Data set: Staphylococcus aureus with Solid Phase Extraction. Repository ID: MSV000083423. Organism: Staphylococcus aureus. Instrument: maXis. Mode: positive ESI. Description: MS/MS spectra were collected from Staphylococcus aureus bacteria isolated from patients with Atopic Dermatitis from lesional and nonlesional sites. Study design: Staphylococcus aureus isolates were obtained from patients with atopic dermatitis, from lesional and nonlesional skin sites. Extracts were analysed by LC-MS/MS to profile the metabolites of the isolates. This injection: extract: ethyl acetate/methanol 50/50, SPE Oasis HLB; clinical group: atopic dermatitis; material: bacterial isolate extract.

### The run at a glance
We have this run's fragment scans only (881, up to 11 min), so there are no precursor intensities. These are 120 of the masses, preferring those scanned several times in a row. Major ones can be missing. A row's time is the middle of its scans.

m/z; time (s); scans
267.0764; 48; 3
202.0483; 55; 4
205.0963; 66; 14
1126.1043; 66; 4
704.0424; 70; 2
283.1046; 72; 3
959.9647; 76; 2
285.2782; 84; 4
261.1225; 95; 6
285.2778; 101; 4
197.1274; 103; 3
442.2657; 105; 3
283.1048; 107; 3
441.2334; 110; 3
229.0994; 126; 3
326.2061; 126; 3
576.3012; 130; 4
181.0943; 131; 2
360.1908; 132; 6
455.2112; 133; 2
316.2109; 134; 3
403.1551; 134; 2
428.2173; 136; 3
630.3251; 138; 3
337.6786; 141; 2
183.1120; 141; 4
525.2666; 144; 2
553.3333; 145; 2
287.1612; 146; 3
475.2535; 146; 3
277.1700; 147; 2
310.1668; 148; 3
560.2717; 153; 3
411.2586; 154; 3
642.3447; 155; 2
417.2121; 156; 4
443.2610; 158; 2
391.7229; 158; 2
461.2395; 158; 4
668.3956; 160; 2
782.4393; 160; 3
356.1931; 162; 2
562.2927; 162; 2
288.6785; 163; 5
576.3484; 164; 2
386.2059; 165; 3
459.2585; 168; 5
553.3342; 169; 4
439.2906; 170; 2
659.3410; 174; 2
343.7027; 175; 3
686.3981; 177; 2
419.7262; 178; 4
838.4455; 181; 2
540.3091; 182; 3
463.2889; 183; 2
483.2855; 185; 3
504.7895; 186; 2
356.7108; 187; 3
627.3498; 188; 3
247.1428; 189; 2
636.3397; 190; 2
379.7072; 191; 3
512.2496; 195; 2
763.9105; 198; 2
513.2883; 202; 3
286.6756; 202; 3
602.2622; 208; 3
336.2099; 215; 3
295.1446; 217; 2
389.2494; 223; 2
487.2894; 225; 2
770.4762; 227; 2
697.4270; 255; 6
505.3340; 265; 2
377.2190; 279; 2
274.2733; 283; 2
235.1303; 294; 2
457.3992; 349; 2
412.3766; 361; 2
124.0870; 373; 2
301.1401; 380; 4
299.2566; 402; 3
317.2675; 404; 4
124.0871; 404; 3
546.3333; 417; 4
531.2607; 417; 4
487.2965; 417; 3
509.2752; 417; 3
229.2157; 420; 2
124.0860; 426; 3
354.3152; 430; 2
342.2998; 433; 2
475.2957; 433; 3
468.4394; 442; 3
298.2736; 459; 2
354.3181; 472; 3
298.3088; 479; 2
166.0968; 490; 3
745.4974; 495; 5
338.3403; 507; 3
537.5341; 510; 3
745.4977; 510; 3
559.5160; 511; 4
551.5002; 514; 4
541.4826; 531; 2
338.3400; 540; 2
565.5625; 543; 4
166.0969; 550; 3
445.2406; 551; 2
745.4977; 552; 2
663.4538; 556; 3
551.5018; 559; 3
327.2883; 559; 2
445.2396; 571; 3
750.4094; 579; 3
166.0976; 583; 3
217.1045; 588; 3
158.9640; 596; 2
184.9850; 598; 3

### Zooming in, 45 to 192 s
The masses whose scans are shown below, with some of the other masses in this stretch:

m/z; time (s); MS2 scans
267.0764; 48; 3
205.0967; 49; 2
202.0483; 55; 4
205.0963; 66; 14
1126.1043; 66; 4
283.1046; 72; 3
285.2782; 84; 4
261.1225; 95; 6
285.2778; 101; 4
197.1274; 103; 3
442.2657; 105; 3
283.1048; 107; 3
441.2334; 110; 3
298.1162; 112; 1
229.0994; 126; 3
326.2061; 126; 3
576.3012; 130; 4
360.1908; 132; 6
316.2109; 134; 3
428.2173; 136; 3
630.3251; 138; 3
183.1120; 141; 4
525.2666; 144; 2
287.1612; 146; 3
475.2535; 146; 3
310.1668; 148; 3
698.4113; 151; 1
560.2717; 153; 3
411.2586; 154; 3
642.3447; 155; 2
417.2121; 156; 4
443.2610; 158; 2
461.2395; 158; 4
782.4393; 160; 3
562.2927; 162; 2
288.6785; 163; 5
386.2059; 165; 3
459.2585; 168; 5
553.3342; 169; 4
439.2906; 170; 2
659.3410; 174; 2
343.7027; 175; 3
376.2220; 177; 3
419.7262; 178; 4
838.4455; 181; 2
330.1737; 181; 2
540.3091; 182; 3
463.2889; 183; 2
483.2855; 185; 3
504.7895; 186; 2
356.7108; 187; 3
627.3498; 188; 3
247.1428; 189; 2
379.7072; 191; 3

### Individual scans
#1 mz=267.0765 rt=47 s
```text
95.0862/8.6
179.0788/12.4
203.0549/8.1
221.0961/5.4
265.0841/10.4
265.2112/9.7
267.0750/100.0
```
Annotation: Likely formula C10H16N2O3S ([M+Na]+, ion C10H16N2NaO3S+). Another ion of the same compound would help confirm this. Estimated probability 0.92.
Assigned peaks: 267.0750: precursor; 95.0862: C7H11+

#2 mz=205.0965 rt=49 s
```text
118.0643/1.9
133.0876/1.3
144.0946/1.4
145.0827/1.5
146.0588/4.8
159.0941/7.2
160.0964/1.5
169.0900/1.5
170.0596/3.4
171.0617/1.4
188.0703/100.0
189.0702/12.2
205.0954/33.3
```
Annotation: [M+H]+ of Tryptophan (C11H12N2O2); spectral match. NC(Cc1c[nH]c2ccccc12)C(=O)O.
Assigned peaks: 205.0954: precursor; 188.0703: C11H10NO2+ (NH3 lost); 170.0596: C11H8NO+ (H2O + NH3 lost); 146.0588: C9H8NO+ (C2H5NO lost); 118.0643: C8H8N+ (piece *c1c[nH]c2ccccc12)

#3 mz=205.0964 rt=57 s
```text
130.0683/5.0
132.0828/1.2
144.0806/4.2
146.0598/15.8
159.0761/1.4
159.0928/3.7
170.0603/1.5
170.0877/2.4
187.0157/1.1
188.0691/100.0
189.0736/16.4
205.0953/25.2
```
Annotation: Composition C11H13N2O2+; not identified further. Estimated probability 1.00. Likely class: Indoles and derivatives.
Assigned peaks: 205.0953: precursor; 188.0691: C11H10NO2+ (NH3 lost); 146.0598: C9H8NO+ (C2H5NO lost); 144.0806: C10H10N+ (CH3NO2 lost)

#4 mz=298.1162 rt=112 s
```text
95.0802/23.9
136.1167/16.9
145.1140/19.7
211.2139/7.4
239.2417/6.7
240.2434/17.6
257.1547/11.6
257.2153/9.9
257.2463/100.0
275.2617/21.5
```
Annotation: Composition C14H17N3NaO3+; not identified further. Another ion of the same compound would help confirm this. Some main peaks are unassigned, so the spectrum may be mixed.

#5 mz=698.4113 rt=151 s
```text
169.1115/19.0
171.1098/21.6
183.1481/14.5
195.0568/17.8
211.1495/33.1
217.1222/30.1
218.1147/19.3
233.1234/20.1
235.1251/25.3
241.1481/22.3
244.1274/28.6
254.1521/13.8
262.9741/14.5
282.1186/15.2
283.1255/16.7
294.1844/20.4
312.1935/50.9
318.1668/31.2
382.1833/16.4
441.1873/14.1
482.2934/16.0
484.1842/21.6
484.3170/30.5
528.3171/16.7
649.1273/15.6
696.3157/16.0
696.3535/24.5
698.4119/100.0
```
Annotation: Likely formula C32H55N7O10 ([M+H]+, ion C32H56N7O10+). A better scan would help confirm this. Estimated probability 0.86.
Assigned peaks: 698.4119: precursor; 254.1521: C17H20NO+; 241.1481: C7H21N4O5+; 233.1234: C8H17N4O4+; 217.1222: C14H17O2+; 195.0568: C12H7N2O+; 183.1481: C10H19N2O+

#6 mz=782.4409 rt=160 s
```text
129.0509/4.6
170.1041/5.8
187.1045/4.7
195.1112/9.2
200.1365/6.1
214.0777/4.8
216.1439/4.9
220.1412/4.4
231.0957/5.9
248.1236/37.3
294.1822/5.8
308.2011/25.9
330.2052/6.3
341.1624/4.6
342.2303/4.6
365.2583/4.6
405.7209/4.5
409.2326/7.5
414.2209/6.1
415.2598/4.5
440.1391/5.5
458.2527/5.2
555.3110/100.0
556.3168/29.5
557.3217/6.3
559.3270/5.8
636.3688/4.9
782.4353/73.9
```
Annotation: Ion formula probably C35H60N9O11+. Estimated probability 0.57.
Candidates for C35H59N9O11 [M+H]+, with the chance of each: 0.29 CCC(C)C(NC(=O)C(N)CC(N)=O)C(=O)N1CCCC1C(=O)N1CCCC1C(=O)NC(CC(C)C)C(=O)NC(C(=O)NC(CCC(N)=O)C(=O)O)C(C)O; 0.71 other
Assigned peaks: 782.4353: precursor; 216.1439: C8H18N5O2+; 170.1041: C6H12N5O+

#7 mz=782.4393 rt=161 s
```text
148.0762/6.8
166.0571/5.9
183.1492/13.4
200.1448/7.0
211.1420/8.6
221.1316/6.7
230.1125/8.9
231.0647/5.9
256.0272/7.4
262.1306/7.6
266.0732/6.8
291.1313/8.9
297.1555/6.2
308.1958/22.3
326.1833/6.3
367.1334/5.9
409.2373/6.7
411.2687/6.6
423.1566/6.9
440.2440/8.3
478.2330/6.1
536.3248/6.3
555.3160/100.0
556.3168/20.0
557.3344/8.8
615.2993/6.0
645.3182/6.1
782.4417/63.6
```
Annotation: Tentatively CCC(C)C(NC(=O)C(N)CC(N)=O)C(=O)N1CCCC1C(=O)N1CCCC1C(=O)NC(CC(C)C)C(=O)NC(C(=O)NC(CCC(N)=O)C(=O)O)C(C)O or a related isomer (C35H59N9O11, [M+H]+). A better scan would help confirm this. Estimated probability 0.51.
Candidates for C35H59N9O11 [M+H]+, with the chance of each: 0.21 CCC(C)C(NC(=O)C(N)CC(N)=O)C(=O)N1CCCC1C(=O)N1CCCC1C(=O)NC(CC(C)C)C(=O)NC(C(=O)NC(CCC(N)=O)C(=O)O)C(C)O; 0.79 other
Assigned peaks: 782.4417: precursor; 645.3182: C26H45N8O11+; 615.2993: C26H43N6O11+; 221.1316: C17H17+; 200.1448: C14H18N+; 183.1492: C10H19N2O+; 148.0762: C9H10NO+

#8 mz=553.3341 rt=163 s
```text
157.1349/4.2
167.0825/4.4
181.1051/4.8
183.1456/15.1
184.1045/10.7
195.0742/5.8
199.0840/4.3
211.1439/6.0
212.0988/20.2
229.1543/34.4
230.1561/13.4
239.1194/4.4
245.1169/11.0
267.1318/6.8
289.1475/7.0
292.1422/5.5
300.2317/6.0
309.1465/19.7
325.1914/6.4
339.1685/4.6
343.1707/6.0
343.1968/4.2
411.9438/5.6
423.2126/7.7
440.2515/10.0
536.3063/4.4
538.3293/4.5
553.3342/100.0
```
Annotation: Likely formula C26H44N6O7 ([M+H]+, ion C26H45N6O7+). A better scan would help confirm this. Estimated probability 0.87.
Assigned peaks: 553.3342: precursor; 536.3063: C26H42N5O7+ (NH3 lost); 423.2126: C21H31N2O7+; 339.1685: C15H23N4O5+; 309.1465: C15H21N2O5+; 300.2317: C20H30NO+; 239.1194: C15H15N2O+; 229.1543: C11H21N2O3+; 211.1439: C11H19N2O2+; 167.0825: C8H11N2O2+

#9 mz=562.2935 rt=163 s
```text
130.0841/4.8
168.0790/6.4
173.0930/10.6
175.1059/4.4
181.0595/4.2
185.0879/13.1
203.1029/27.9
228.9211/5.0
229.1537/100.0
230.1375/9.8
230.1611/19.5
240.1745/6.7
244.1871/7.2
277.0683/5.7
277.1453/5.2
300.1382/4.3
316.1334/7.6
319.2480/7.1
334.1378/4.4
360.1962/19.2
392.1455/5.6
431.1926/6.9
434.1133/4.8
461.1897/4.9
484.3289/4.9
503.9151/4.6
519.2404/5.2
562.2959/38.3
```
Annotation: Likely formula C24H43N5O8S ([M+H]+, ion C24H44N5O8S+). A better scan would help confirm this. Estimated probability 0.83.
Assigned peaks: 519.2404: C22H39N4O8S+ (C2H5N lost); 461.1897: C20H33N2O8S+; 431.1926: C18H31N4O6S+; 392.1455: C15H26N3O7S+; 316.1334: C13H22N3O4S+; 244.1871: C13H26NO3+; 230.1611: C9H20N5O2+; 229.1537: C11H21N2O3+; 203.1029: C8H15N2O4+; 181.0595: C8H9N2O3+; 173.0930: C7H13N2O3+

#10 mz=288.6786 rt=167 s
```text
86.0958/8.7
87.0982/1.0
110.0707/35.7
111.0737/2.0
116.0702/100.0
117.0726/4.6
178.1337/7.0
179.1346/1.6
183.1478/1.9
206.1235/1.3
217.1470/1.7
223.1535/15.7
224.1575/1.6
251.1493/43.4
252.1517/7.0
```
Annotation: Fragments with one fitting formula: 86.0958 C5H12N+. Formula: undetermined. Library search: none.

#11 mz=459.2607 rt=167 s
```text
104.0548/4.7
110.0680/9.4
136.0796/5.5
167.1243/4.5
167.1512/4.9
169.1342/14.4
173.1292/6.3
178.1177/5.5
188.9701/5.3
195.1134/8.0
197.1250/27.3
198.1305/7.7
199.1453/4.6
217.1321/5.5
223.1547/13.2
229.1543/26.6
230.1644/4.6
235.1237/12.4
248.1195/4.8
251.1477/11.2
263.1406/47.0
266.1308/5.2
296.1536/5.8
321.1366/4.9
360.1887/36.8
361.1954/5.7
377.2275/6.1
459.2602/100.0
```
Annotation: Likely formula C24H34N4O5 ([M+H]+, ion C24H35N4O5+). A better scan would help confirm this. Estimated probability 0.77.
Candidates for C24H34N4O5 [M+H]+, with the chance of each: 0.17 CC(C)C(N)C(=O)N1CCCC1C(=O)N1CCCC1C(=O)NC(Cc1ccccc1)C(=O)O (in silico); 0.83 other
Assigned peaks: 459.2602: precursor; 377.2275: C22H33O5+ (C2H2N4 lost); 361.1954: C21H29O5+ (C3H6N4 lost); 360.1887: C19H26N3O4+ (C5H9NO lost); 266.1308: C16H16N3O+; 251.1477: C12H19N4O2+; 248.1195: C16H14N3+; 235.1237: C16H15N2+; 230.1644: C14H20N3+; 229.1543: C11H21N2O3+; 217.1321: C13H17N2O+; 197.1250: C5H17N4O4+; 195.1134: C10H15N2O2+; 178.1177: C6H16N3O3+; 173.1292: C8H17N2O2+; 169.1342: C9H17N2O+

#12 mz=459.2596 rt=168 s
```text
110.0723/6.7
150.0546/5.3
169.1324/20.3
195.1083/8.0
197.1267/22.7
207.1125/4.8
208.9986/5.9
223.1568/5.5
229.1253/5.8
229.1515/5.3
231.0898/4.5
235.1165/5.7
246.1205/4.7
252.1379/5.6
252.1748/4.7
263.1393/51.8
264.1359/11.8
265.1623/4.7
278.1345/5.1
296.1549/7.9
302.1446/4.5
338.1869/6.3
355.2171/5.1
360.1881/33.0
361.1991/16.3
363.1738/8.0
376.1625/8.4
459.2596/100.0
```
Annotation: Likely formula C24H34N4O5 ([M+H]+, ion C24H35N4O5+). A better scan would help confirm this. Estimated probability 0.86.
Candidates for C24H34N4O5 [M+H]+, with the chance of each: 0.19 CC(C)C(N)C(=O)N1CCCC1C(=O)N1CCCC1C(=O)NC(Cc1ccccc1)C(=O)O (in silico); 0.81 other
Assigned peaks: 459.2596: precursor; 360.1881: C19H26N3O4+ (C5H9NO lost); 338.1869: C20H24N3O2+; 278.1345: C15H20NO4+; 252.1748: C18H22N+; 252.1379: C17H18NO+; 235.1165: C11H15N4O2+; 231.0898: C16H11N2+; 229.1515: C11H21N2O3+; 207.1125: C11H15N2O2+; 197.1267: C10H17N2O2+; 195.1083: C5H15N4O4+; 169.1324: C9H17N2O+; 150.0546: C8H8NO2+

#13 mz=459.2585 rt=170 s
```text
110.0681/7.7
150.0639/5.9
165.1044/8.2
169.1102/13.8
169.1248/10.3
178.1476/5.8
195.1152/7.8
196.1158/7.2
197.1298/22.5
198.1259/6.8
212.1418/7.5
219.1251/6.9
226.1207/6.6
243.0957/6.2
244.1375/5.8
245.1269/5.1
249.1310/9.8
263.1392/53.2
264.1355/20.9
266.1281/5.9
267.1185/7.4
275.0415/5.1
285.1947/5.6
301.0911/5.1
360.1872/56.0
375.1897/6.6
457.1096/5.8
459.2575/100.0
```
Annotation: Ion formula probably C24H35N4O5+. A better scan would help confirm this. Estimated probability 0.76.
Candidates for C24H34N4O5 [M+H]+, with the chance of each: 0.06 CC(C)C(N)C(=O)N1CCCC1C(=O)N1CCCC1C(=O)NC(Cc1ccccc1)C(=O)O (in silico); 0.04 CC(C)C(N)C(=O)N1CCCC1C(=O)NC(Cc1ccccc1)C(=O)N1CCCC1C(=O)O (in silico); 0.90 other
Assigned peaks: 459.2575: precursor; 375.1897: C20H27N2O5+ (C4H8N2 lost); 360.1872: C19H26N3O4+ (C5H9NO lost); 301.0911: C14H13N4O4+; 285.1947: C18H25N2O+; 275.0415: C11H7N4O5+; 267.1185: C21H15+; 266.1281: C16H16N3O+; 245.1269: C14H17N2O2+; 243.0957: C10H15N2O5+; 226.1207: C15H16NO+; 212.1418: C15H18N+; 198.1259: C14H16N+; 195.1152: C15H15+; 150.0639: C7H8N3O+

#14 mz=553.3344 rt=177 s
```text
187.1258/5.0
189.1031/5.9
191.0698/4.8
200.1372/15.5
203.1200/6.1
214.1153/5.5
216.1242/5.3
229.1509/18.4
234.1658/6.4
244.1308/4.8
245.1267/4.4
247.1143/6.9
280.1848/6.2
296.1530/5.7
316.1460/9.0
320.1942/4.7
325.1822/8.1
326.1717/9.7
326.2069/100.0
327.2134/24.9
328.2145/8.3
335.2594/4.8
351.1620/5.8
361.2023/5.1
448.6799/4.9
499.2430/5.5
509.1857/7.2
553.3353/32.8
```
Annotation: Likely formula C26H44N6O7 ([M+H]+, ion C26H45N6O7+). A better scan would help confirm this. Estimated probability 0.90.
Candidates for C26H44N6O7 [M+H]+, with the chance of each: 0.29 CCC(C)C(NC(=O)C(N)CC(N)=O)C(=O)N1CCCC1C(=O)N1CCCC1C(=O)NC(CC(C)C)C(=O)O; 0.06 CCC(C)C(NC(=O)C1CCCN1C(=O)C1CCCN1C(=O)C(NC(=O)C(N)CC(N)=O)C(C)CC)C(=O)O (in silico); 0.65 other
Assigned peaks: 553.3353: precursor; 326.1717: C15H24N3O5+; 316.1460: C13H22N3O6+; 296.1530: C9H22N5O6+; 280.1848: C11H26N3O5+; 245.1267: C14H17N2O2+; 191.0698: C11H11O3+; 189.1031: C11H13N2O+

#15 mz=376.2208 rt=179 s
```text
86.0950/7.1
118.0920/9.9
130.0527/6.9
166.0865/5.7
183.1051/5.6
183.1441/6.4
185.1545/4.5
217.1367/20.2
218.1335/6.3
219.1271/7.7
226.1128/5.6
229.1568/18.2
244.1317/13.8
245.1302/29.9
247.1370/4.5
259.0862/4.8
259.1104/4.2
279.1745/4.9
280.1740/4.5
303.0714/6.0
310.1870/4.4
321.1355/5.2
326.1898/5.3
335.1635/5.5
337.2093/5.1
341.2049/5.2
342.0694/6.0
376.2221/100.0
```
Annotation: Likely formula C20H29N3O4 ([M+H]+, ion C20H30N3O4+). A better scan would help confirm this. Estimated probability 0.82.
Candidates for C20H29N3O4 [M+H]+, with the chance of each: 0.31 Phe-Pro-Ile, CCC(C)C(NC(=O)C1CCCN1C(=O)C(N)Cc1ccccc1)C(=O)O; 0.69 other
Assigned peaks: 376.2221: precursor; 337.2093: C18H29N2O4+ (C2HN lost); 244.1317: C15H18NO2+; 229.1568: C16H21O+; 185.1545: C11H21O2+; 166.0865: C9H12NO2+; 86.0950: C5H12N+

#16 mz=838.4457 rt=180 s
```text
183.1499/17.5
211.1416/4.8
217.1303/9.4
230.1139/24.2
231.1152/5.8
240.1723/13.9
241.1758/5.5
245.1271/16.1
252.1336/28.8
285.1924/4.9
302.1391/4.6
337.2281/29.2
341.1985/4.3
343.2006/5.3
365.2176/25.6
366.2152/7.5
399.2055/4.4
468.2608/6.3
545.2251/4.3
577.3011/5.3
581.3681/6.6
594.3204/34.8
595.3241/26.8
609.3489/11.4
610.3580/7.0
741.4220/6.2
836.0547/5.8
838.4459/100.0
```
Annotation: Likely formula C41H59N9O10 ([M+H]+, ion C41H60N9O10+). A better scan would help confirm this. Estimated probability 0.81.
Candidates for C41H59N9O10 [M+H]+, with the chance of each: 0.31 CCC(C)C(NC(=O)C1CCCN1C(=O)CNC(=O)C1CCCN1C(=O)C(Cc1ccccc1)NC(=O)C1CCCN1)C(=O)N1CCCC1C(=O)NC(CC(N)=O)C(=O)O; 0.69 other
Assigned peaks: 838.4459: precursor; 252.1336: C12H18N3O3+; 183.1499: C10H19N2O+

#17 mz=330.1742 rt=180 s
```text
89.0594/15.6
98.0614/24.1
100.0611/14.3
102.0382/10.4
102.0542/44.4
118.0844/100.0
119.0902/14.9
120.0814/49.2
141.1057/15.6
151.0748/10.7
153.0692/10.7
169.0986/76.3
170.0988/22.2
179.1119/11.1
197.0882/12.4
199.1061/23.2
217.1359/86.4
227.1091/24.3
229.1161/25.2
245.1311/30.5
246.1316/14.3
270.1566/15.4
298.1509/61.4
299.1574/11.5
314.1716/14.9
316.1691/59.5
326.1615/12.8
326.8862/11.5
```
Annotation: Fragments with one fitting formula: 118.0844 C5H12NO2+, 102.0542 C4H8NO2+, 98.0614 C5H8NO+, 89.0594 C4H9O2+. Often a marker: 89.0594 (polyethylene glycol unit); isomers are possible. Formula: undetermined. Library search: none.

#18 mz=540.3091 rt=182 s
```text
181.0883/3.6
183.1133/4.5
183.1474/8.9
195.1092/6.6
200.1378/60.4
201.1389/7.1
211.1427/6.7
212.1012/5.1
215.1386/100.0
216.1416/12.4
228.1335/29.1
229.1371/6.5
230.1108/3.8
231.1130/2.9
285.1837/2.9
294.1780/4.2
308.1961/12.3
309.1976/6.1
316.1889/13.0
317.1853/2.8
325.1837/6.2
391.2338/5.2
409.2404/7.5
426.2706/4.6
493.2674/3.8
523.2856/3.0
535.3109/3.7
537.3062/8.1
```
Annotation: Ranked ion formulas (unconfirmed): C27H46N3O6S+ 0.20. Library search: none.

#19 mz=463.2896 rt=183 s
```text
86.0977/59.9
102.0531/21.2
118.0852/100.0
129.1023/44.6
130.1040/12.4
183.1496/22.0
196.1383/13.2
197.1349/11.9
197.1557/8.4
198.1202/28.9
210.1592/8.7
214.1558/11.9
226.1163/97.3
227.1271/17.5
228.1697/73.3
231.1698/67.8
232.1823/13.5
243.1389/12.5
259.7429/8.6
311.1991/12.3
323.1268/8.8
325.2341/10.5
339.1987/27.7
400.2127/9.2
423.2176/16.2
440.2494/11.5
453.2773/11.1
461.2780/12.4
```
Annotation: Fragments with one fitting formula: 118.0852 C5H12NO2+, 102.0531 C4H8NO2+, 86.0977 C5H12N+. Often a marker: 86.0977 (leucine or isoleucine immonium); isomers are possible. Formula: undetermined. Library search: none.

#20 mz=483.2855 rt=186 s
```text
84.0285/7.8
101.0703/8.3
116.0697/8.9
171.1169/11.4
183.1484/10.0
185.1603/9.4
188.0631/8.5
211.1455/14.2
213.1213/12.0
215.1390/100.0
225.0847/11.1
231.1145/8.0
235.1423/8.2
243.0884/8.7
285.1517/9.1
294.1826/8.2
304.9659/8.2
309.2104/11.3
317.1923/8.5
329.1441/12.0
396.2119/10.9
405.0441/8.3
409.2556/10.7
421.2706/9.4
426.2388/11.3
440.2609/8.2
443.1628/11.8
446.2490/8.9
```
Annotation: Fragments with one fitting formula: 116.0697 C5H10NO2+, 101.0703 C4H9N2O+. Formula: undetermined. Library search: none.

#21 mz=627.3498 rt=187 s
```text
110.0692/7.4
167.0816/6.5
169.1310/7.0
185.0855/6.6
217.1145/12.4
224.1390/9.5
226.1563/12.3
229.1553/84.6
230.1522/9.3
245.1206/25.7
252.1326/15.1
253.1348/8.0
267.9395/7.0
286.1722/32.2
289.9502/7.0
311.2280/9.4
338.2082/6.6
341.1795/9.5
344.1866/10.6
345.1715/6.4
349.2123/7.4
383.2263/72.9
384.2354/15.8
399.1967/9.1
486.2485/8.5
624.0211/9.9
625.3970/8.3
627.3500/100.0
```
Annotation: Ion formula probably C32H47N6O7+. Estimated probability 0.65.
Candidates for C32H46N6O7 [M+H]+, with the chance of each: 0.38 Isoleucine, L-prolyl-phenylalanyl-prolylglycyl-prolyl-, CCC(C)C(NC(=O)C1CCCN1C(=O)CNC(=O)C1CCCN1C(=O)C(Cc1ccccc1)NC(=O)C1CCCN1)C(=O)O; 0.62 other
Assigned peaks: 627.3500: precursor; 486.2485: C27H36NO7+; 311.2280: C12H31N4O5+; 253.1348: C16H17N2O+; 252.1326: C12H18N3O3+; 230.1522: C15H20NO+; 224.1390: C11H18N3O2+; 167.0816: C8H11N2O2+; 110.0692: C5H8N3+

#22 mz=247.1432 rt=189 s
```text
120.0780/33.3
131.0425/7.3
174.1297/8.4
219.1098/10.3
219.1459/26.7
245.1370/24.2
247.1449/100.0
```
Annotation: Composition C14H19N2O2+; not identified further. A better scan would help confirm this.

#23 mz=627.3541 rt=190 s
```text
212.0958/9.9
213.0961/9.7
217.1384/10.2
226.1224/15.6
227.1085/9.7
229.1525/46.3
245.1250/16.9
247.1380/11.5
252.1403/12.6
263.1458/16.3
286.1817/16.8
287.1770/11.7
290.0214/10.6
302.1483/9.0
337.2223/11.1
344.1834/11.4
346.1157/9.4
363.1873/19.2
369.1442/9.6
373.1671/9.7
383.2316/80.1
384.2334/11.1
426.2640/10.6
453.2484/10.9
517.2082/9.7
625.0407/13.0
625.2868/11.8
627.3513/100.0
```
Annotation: Ion formula probably C32H47N6O7+. A better scan would help confirm this. Estimated probability 0.71.
Candidates for C32H46N6O7 [M+H]+, with the chance of each: 0.30 Isoleucine, L-prolyl-phenylalanyl-prolylglycyl-prolyl-, CCC(C)C(NC(=O)C1CCCN1C(=O)CNC(=O)C1CCCN1C(=O)C(Cc1ccccc1)NC(=O)C1CCCN1)C(=O)O; 0.70 other
Assigned peaks: 627.3513: precursor; 426.2640: C26H36NO4+; 369.1442: C20H21N2O5+; 346.1157: C15H16N5O5+; 302.1483: C16H20N3O3+; 286.1817: C18H24NO2+; 252.1403: C10H22NO6+; 247.1380: C9H19N4O4+; 226.1224: C15H16NO+; 217.1384: C7H17N6O2+

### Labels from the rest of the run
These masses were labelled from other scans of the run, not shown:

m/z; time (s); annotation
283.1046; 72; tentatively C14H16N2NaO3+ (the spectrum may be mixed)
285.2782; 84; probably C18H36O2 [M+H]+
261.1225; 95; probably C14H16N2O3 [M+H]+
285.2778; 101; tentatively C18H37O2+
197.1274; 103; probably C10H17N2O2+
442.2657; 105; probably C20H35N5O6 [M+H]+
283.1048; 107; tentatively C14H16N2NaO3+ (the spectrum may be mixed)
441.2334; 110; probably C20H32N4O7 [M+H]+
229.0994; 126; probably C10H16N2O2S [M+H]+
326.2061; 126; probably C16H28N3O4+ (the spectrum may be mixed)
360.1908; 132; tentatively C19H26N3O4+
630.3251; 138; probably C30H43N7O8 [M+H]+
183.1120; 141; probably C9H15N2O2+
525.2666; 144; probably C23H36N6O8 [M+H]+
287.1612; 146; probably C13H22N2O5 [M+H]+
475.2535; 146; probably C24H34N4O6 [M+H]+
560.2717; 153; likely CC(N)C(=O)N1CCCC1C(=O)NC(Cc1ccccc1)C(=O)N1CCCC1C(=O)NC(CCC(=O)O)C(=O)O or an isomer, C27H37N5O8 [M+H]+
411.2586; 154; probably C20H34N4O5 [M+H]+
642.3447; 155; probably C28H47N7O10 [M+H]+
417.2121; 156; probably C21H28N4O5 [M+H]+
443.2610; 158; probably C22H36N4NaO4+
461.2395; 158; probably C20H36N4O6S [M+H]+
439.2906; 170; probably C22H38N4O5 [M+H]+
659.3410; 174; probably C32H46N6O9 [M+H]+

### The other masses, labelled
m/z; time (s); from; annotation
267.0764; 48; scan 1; probably C10H16N2O3S [M+Na]+
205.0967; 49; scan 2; putatively Tryptophan, C11H12N2O2 [M+H]+
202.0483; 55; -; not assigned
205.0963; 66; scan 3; C11H13N2O2+
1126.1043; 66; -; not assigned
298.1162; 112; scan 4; probably C14H17N3NaO3+ (the spectrum may be mixed)
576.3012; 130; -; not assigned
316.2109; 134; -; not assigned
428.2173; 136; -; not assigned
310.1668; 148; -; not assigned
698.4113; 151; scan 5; probably C32H55N7O10 [M+H]+
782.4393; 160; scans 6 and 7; tentatively CCC(C)C(NC(=O)C(N)CC(N)=O)C(=O)N1CCCC1C(=O)N1CCCC1C(=O)NC(CC(C)C)C(=O)NC(C(=O)NC(CCC(N)=O)C(=O)O)C(C)O or an isomer, C35H59N9O11 [M+H]+
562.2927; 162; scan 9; probably C24H43N5O8S [M+H]+
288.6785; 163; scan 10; not assigned
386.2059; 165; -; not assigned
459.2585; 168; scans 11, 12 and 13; probably C24H34N4O5 [M+H]+
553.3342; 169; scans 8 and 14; probably C26H44N6O7 [M+H]+
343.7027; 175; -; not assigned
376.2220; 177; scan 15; probably C20H29N3O4 [M+H]+
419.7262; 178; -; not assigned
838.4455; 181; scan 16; probably C41H59N9O10 [M+H]+
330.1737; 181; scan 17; not assigned
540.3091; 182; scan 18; not assigned
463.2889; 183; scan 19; not assigned
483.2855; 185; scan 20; not assigned
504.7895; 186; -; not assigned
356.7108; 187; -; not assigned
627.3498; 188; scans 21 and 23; tentatively C32H47N6O7+
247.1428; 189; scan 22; probably C14H19N2O2+
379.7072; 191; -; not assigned